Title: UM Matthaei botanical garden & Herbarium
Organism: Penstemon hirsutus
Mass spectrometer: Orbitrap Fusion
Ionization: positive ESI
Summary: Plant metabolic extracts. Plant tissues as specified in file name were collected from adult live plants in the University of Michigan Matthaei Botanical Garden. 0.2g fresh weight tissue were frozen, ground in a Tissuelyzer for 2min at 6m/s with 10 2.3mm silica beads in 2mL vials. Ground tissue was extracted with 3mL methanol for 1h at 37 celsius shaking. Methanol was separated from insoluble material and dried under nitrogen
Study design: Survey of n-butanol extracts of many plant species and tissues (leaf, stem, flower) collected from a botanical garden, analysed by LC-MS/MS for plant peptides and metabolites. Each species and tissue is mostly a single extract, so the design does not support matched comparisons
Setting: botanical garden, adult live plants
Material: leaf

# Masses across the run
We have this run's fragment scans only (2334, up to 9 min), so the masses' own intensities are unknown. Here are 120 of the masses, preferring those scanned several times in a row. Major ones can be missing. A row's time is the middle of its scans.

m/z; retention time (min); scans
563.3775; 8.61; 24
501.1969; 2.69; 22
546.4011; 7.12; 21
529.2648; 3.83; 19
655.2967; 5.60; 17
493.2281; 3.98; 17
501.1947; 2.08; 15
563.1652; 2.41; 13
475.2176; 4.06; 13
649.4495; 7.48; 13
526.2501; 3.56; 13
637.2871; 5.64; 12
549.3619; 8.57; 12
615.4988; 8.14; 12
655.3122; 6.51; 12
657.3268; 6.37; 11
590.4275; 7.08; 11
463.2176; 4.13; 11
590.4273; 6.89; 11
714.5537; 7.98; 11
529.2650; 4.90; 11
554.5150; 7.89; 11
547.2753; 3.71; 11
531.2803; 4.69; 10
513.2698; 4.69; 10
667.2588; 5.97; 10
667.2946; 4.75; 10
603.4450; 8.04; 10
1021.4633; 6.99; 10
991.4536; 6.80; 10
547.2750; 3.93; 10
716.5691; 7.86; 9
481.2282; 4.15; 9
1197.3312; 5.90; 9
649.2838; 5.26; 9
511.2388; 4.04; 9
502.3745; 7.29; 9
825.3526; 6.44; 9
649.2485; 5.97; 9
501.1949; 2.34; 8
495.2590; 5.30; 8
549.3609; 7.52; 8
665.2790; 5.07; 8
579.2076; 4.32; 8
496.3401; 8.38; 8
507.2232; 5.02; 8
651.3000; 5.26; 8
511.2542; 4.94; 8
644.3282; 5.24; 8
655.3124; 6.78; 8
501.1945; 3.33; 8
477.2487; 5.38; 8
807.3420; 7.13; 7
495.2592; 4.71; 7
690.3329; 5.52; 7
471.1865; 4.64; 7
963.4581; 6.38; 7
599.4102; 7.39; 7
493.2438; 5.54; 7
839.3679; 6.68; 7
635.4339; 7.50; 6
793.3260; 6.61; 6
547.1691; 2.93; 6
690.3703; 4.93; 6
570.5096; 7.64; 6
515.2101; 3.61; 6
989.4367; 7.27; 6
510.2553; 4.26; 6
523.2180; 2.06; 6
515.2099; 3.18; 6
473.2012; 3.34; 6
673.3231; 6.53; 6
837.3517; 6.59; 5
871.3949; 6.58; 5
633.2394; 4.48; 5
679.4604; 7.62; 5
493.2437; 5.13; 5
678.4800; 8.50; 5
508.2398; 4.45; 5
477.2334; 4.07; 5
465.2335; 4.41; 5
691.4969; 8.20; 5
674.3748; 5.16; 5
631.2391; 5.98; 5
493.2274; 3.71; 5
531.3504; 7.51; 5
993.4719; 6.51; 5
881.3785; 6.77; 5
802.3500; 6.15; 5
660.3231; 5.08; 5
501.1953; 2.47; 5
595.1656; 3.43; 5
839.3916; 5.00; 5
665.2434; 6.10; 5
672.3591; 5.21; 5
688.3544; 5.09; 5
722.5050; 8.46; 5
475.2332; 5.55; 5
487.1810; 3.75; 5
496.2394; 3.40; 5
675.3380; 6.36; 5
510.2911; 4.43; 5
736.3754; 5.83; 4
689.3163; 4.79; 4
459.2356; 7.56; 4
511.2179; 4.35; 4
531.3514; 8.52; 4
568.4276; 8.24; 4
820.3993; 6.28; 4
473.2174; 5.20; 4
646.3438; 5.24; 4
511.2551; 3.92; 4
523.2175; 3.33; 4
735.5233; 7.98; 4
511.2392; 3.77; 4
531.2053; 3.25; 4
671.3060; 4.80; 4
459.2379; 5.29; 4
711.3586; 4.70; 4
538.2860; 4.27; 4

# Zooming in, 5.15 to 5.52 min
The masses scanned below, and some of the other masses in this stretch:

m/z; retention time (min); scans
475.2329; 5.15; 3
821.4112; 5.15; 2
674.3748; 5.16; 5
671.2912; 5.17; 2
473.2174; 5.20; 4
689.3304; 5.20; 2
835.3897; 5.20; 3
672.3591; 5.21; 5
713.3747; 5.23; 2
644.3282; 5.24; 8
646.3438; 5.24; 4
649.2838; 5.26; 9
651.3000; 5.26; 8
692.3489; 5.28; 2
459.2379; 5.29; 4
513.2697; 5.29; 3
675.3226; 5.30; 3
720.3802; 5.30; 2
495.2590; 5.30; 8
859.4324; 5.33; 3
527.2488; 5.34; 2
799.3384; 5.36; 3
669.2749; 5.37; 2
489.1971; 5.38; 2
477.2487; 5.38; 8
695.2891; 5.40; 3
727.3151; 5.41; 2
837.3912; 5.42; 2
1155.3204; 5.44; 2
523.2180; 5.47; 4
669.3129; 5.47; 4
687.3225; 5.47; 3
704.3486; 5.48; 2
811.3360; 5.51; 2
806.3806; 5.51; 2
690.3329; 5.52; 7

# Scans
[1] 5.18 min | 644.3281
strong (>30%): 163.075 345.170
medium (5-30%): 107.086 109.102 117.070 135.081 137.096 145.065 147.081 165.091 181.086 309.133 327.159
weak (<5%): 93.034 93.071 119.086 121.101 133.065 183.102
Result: Ion C31H50NO13+, likely [M+NH4]+ of C31H46O13; structure open.
Annotated peaks: 107.086: C8H11+ | 109.102: C8H13+ | 117.070: C9H9+ | 137.096: C9H13O+ | 145.065: C10H9O+ | 181.086: C10H13O3+ | 309.133: C16H21O6+ | 327.159: C20H23O4+ | 345.170: C20H25O5+

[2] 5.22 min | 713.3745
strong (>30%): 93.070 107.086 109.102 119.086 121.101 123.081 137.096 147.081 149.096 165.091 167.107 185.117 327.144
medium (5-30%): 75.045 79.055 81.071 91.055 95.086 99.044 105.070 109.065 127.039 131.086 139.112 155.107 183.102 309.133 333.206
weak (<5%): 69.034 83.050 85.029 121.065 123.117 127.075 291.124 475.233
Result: Composition C36H57O14+; not identified further.
Annotated peaks: 69.034: C4H5O+ | 75.045: C3H7O2+ | 79.055: C6H7+ | 81.071: C6H9+ | 83.050: C5H7O+ | 91.055: C7H7+ | 93.070: C7H9+ | 95.086: C7H11+ | 99.044: C5H7O2+ | 105.070: C8H9+ | 107.086: C8H11+ | 109.065: C7H9O+ | 109.102: C8H13+ | 119.086: C9H11+ | 123.081: C8H11O+ | 127.039: C6H7O3+ | 131.086: C10H11+ | 137.096: C9H13O+ | 139.112: C9H15O+ | 155.107: C9H15O2+ | 183.102: C10H15O3+ | 185.117: C10H17O3+ | 291.124: C16H19O5+ | 309.133: C16H21O6+ | 327.144: C16H23O7+ | 333.206: C20H29O4+

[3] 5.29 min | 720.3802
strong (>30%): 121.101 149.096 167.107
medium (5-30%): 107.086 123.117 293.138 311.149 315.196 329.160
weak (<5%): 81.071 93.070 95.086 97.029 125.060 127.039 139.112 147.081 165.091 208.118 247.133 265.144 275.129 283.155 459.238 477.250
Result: Candidate ion formulas, none certain: C34H58NO15+ 0.71. The first would be C34H54O15 as [M+NH4]+. Under C34H58NO15+: assigned product ions: 329.160 C16H25O7+, 315.196 C20H27O3+, 311.149 C16H23O6+, 293.138 C16H21O5+, 139.112 C9H15O+, 123.117 C9H15+, 107.086 C8H11+, 81.071 C6H9+. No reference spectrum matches.

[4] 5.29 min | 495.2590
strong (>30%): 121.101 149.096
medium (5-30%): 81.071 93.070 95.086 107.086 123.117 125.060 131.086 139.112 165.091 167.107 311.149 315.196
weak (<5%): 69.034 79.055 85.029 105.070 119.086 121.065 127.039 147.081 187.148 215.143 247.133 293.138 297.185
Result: Composition C26H39O9+; not identified further.
Annotated peaks: 81.071: C6H9+ | 93.070: C7H9+ | 95.086: C7H11+ | 107.086: C8H11+ | 123.117: C9H15+ | 125.060: C7H9O2+ | 127.039: C6H7O3+ | 131.086: C10H11+ | 139.112: C9H15O+ | 311.149: C16H23O6+ | 315.196: C20H27O3+

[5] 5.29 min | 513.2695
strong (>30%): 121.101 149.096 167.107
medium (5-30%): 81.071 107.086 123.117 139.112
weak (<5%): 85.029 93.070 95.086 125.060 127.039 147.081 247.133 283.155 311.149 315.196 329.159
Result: Composition C26H41O10+; not identified further.
Annotated peaks: 81.071: C6H9+ | 93.070: C7H9+ | 95.086: C7H11+ | 107.086: C8H11+ | 123.117: C9H15+ | 125.060: C7H9O2+ | 139.112: C9H15O+ | 311.149: C16H23O6+

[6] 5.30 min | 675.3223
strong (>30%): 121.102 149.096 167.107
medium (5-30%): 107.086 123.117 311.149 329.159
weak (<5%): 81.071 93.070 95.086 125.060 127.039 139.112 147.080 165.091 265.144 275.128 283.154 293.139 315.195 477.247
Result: Composition C32H51O15+; not identified further.
Annotated peaks: 81.071: C6H9+ | 95.086: C7H11+ | 107.086: C8H11+ | 123.117: C9H15+ | 139.112: C9H15O+ | 293.139: C16H21O5+ | 311.149: C16H23O6+ | 315.195: C20H27O3+ | 329.159: C16H25O7+

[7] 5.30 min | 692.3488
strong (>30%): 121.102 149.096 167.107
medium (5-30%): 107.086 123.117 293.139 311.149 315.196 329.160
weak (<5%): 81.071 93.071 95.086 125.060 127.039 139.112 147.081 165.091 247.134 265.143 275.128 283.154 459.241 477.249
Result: Ion C32H54NO15+, likely [M+NH4]+ of C32H50O15; structure open.
Annotated peaks: 107.086: C8H11+ | 123.117: C9H15+ | 283.154: C15H23O5+ | 293.139: C16H21O5+ | 311.149: C16H23O6+ | 315.196: C20H27O3+ | 329.160: C16H25O7+

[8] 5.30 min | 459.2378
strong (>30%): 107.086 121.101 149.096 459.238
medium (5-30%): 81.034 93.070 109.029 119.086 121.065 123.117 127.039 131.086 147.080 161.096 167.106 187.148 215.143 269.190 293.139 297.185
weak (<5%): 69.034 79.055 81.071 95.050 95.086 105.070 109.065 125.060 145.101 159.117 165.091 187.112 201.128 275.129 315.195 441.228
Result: Composition C26H35O7+; not identified further.
Annotated peaks: 69.034: C4H5O+ | 81.034: C5H5O+ | 81.071: C6H9+ | 93.070: C7H9+ | 95.050: C6H7O+ | 95.086: C7H11+ | 105.070: C8H9+ | 107.086: C8H11+ | 109.029: C6H5O2+ | 109.065: C7H9O+ | 119.086: C9H11+ | 121.065: C8H9O+ | 123.117: C9H15+ | 127.039: C6H7O3+ | 131.086: C10H11+ | 145.101: C11H13+ | 159.117: C12H15+ | 161.096: C11H13O+ | 187.148: C14H19+ | 215.143: C15H19O+ | 269.190: C19H25O+ | 275.129: C16H19O4+ | 293.139: C16H21O5+ | 297.185: C20H25O2+ | 315.195: C20H27O3+ | 459.238: precursor

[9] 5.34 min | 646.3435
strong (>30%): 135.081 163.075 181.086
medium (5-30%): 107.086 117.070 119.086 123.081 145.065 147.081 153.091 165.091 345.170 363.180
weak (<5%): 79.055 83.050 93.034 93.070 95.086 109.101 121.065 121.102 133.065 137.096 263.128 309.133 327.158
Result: Ion C31H52NO13+, likely [M+NH4]+ of C31H48O13; structure open.
Annotated peaks: 107.086: C8H11+ | 117.070: C9H9+ | 119.086: C9H11+ | 123.081: C8H11O+ | 145.065: C10H9O+ | 153.091: C9H13O2+ | 181.086: C10H13O3+ | 263.128: C15H19O4+ | 309.133: C16H21O6+ | 345.170: C20H25O5+ | 363.180: C20H27O6+

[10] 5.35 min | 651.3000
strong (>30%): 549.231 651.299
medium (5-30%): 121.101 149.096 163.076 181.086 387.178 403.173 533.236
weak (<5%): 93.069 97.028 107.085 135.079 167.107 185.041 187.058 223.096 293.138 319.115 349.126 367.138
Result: Appears at about the same time as scan 9, and the two masses fit one molecule, C31H48O13, as [M+NH4]+ there and [M+Na]+ here. Going by this scan only: Ion formula probably C33H47O13+. A better scan would help confirm this.
Annotated peaks: 181.086: C10H13O3+ | 533.236: C28H37O10+ | 549.231: C28H37O11+ | 651.299: precursor

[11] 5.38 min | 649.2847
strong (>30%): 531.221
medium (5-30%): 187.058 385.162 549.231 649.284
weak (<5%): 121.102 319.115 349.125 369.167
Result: This mass peaks at the same time as that of scan 1, and together they fit one molecule, C31H46O13, as [M+NH4]+ there and [M+Na]+ here. That would make the ion C31H46NaO13+.
Annotated peaks: 187.058: C6H12NaO5+ | 369.167: C20H26NaO5+ | 385.162: C20H26NaO6+ | 649.284: precursor

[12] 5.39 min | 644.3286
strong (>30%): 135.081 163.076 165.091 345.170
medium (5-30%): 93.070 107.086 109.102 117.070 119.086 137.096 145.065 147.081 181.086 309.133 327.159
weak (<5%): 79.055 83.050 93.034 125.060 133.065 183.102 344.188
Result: Ion C31H50NO13+, likely [M+NH4]+ of C31H46O13; structure open.
Annotated peaks: 93.070: C7H9+ | 107.086: C8H11+ | 109.102: C8H13+ | 117.070: C9H9+ | 119.086: C9H11+ | 137.096: C9H13O+ | 145.065: C10H9O+ | 181.086: C10H13O3+ | 309.133: C16H21O6+ | 327.159: C20H23O4+ | 345.170: C20H25O5+

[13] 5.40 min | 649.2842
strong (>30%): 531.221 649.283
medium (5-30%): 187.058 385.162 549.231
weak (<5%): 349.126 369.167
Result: This mass peaks at the same time as that of scan 1, and the two masses fit one molecule, C31H46O13, as [M+NH4]+ there and [M+Na]+ here. The ion is then C31H46NaO13+.
Annotated peaks: 187.058: C6H12NaO5+ | 385.162: C20H26NaO6+ | 649.283: precursor

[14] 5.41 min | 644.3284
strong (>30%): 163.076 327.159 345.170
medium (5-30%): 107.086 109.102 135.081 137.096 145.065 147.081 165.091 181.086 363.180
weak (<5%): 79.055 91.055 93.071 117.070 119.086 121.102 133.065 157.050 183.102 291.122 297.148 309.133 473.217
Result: Ion C31H50NO13+, likely [M+NH4]+ of C31H46O13; structure open.
Annotated peaks: 107.086: C8H11+ | 109.102: C8H13+ | 117.070: C9H9+ | 137.096: C9H13O+ | 145.065: C10H9O+ | 157.050: C7H9O4+ | 181.086: C10H13O3+ | 291.122: C16H19O5+ | 309.133: C16H21O6+ | 327.159: C20H23O4+ | 345.170: C20H25O5+ | 363.180: C20H27O6+

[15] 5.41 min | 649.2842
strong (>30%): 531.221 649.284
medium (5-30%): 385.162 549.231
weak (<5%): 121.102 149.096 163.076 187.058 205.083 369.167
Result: This mass peaks at the same time as that of scan 1, and together they fit one molecule, C31H46O13, as [M+NH4]+ there and [M+Na]+ here. That would make the ion C31H46NaO13+.
Annotated peaks: 385.162: C20H26NaO6+ | 649.284: precursor

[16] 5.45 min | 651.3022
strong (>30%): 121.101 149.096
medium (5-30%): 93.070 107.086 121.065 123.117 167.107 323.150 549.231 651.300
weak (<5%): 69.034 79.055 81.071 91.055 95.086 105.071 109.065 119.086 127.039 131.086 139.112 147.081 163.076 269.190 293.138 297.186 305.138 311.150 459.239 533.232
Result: Elutes with scan 9, and together they fit one molecule, C31H48O13, as [M+NH4]+ there and [M+Na]+ here. Without that clue: Ion formula probably C33H47O13+.
Annotated peaks: 79.055: C6H7+ | 93.070: C7H9+ | 107.086: C8H11+ | 121.065: C8H9O+ | 123.117: C9H15+ | 131.086: C10H11+ | 293.138: C16H21O5+ | 323.150: C17H23O6+ | 651.300: precursor

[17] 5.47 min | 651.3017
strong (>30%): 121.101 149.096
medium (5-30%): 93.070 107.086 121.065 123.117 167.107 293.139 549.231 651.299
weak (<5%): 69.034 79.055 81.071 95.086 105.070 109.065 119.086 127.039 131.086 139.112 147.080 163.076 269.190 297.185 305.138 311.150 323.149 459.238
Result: Appears at about the same time as scan 9, and together they fit one molecule, C31H48O13, as [M+NH4]+ there and [M+Na]+ here. Without that clue: Ion formula probably C33H47O13+.
Annotated peaks: 93.070: C7H9+ | 107.086: C8H11+ | 121.065: C8H9O+ | 123.117: C9H15+ | 131.086: C10H11+ | 293.139: C16H21O5+ | 323.149: C17H23O6+ | 549.231: C28H37O11+ | 651.299: precursor

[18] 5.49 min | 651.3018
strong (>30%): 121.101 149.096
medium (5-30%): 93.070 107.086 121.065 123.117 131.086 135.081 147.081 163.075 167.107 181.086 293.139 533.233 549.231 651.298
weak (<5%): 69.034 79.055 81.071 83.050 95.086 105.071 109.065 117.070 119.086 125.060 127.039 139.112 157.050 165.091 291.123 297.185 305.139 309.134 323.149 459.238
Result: Appears at about the same time as scan 9, and the two masses fit one molecule, C31H48O13, as [M+NH4]+ there and [M+Na]+ here. Going by this scan only: Ion formula probably C33H47O13+.
Annotated peaks: 93.070: C7H9+ | 107.086: C8H11+ | 121.065: C8H9O+ | 123.117: C9H15+ | 127.039: C6H7O3+ | 131.086: C10H11+ | 181.086: C10H13O3+ | 293.139: C16H21O5+ | 323.149: C17H23O6+ | 549.231: C28H37O11+ | 651.298: precursor

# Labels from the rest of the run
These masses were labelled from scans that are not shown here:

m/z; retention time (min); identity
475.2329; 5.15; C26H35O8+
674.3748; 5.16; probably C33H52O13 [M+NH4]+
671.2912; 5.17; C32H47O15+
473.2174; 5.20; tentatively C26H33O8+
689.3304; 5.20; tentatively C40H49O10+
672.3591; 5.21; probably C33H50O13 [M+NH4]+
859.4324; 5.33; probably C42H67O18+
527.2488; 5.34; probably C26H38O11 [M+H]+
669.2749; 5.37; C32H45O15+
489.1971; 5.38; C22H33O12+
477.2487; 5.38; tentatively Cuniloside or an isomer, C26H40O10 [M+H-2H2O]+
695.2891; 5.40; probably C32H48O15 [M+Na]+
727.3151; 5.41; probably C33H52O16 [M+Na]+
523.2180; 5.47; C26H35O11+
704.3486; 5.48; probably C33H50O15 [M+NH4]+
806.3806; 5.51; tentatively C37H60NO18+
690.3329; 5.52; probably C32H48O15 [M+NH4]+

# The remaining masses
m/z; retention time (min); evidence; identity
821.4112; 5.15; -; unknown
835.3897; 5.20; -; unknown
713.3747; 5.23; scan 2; C36H57O14+
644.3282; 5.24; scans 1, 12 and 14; probably C31H46O13 [M+NH4]+
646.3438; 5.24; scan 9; probably C31H48O13 [M+NH4]+
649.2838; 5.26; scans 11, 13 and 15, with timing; probably [M+Na]+ of the molecule that gives 644.3282 (C31H46O13)
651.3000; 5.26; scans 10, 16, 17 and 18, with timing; tentatively C33H47O13+, though it may just be [M+Na]+ of the molecule that gives 646.3438 (C31H48O13)
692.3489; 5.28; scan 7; probably C32H50O15 [M+NH4]+
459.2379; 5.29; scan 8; C26H35O7+
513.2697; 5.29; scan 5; C26H41O10+
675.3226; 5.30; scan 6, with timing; probably [M+H]+ of the molecule that gives 692.3489 (C32H50O15)
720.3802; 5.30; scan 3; unknown
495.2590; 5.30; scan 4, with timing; probably [M+H-H2O]+ of the molecule that gives 477.2487 (tentatively Cuniloside or an isomer)
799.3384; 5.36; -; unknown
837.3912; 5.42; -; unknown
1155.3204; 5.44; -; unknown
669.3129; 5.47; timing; probably [M+H-H2O]+ of the molecule that gives 704.3486 (C33H50O15)
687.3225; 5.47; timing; probably [M+H]+ of the molecule that gives 704.3486 (C33H50O15)
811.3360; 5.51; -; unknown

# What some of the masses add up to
- At 5.24 min, 2 masses probably come from one molecule, C31H46O13: 644.3282 [M+NH4]+ and 649.2838 [M+Na]+.
- At 5.28 min, 2 masses probably come from one molecule, C32H50O15: 692.3489 [M+NH4]+ and 675.3226 [M+H]+.
- At 5.38 min, 2 masses probably come from one molecule, tentatively Cuniloside or an isomer (C26H40O10): 477.2487 [M+H-2H2O]+ and 495.2590 [M+H-H2O]+.
- At 5.48 min, 3 masses probably come from one molecule, C33H50O15: 704.3486 [M+NH4]+, 687.3225 [M+H]+ and 669.3129 [M+H-H2O]+.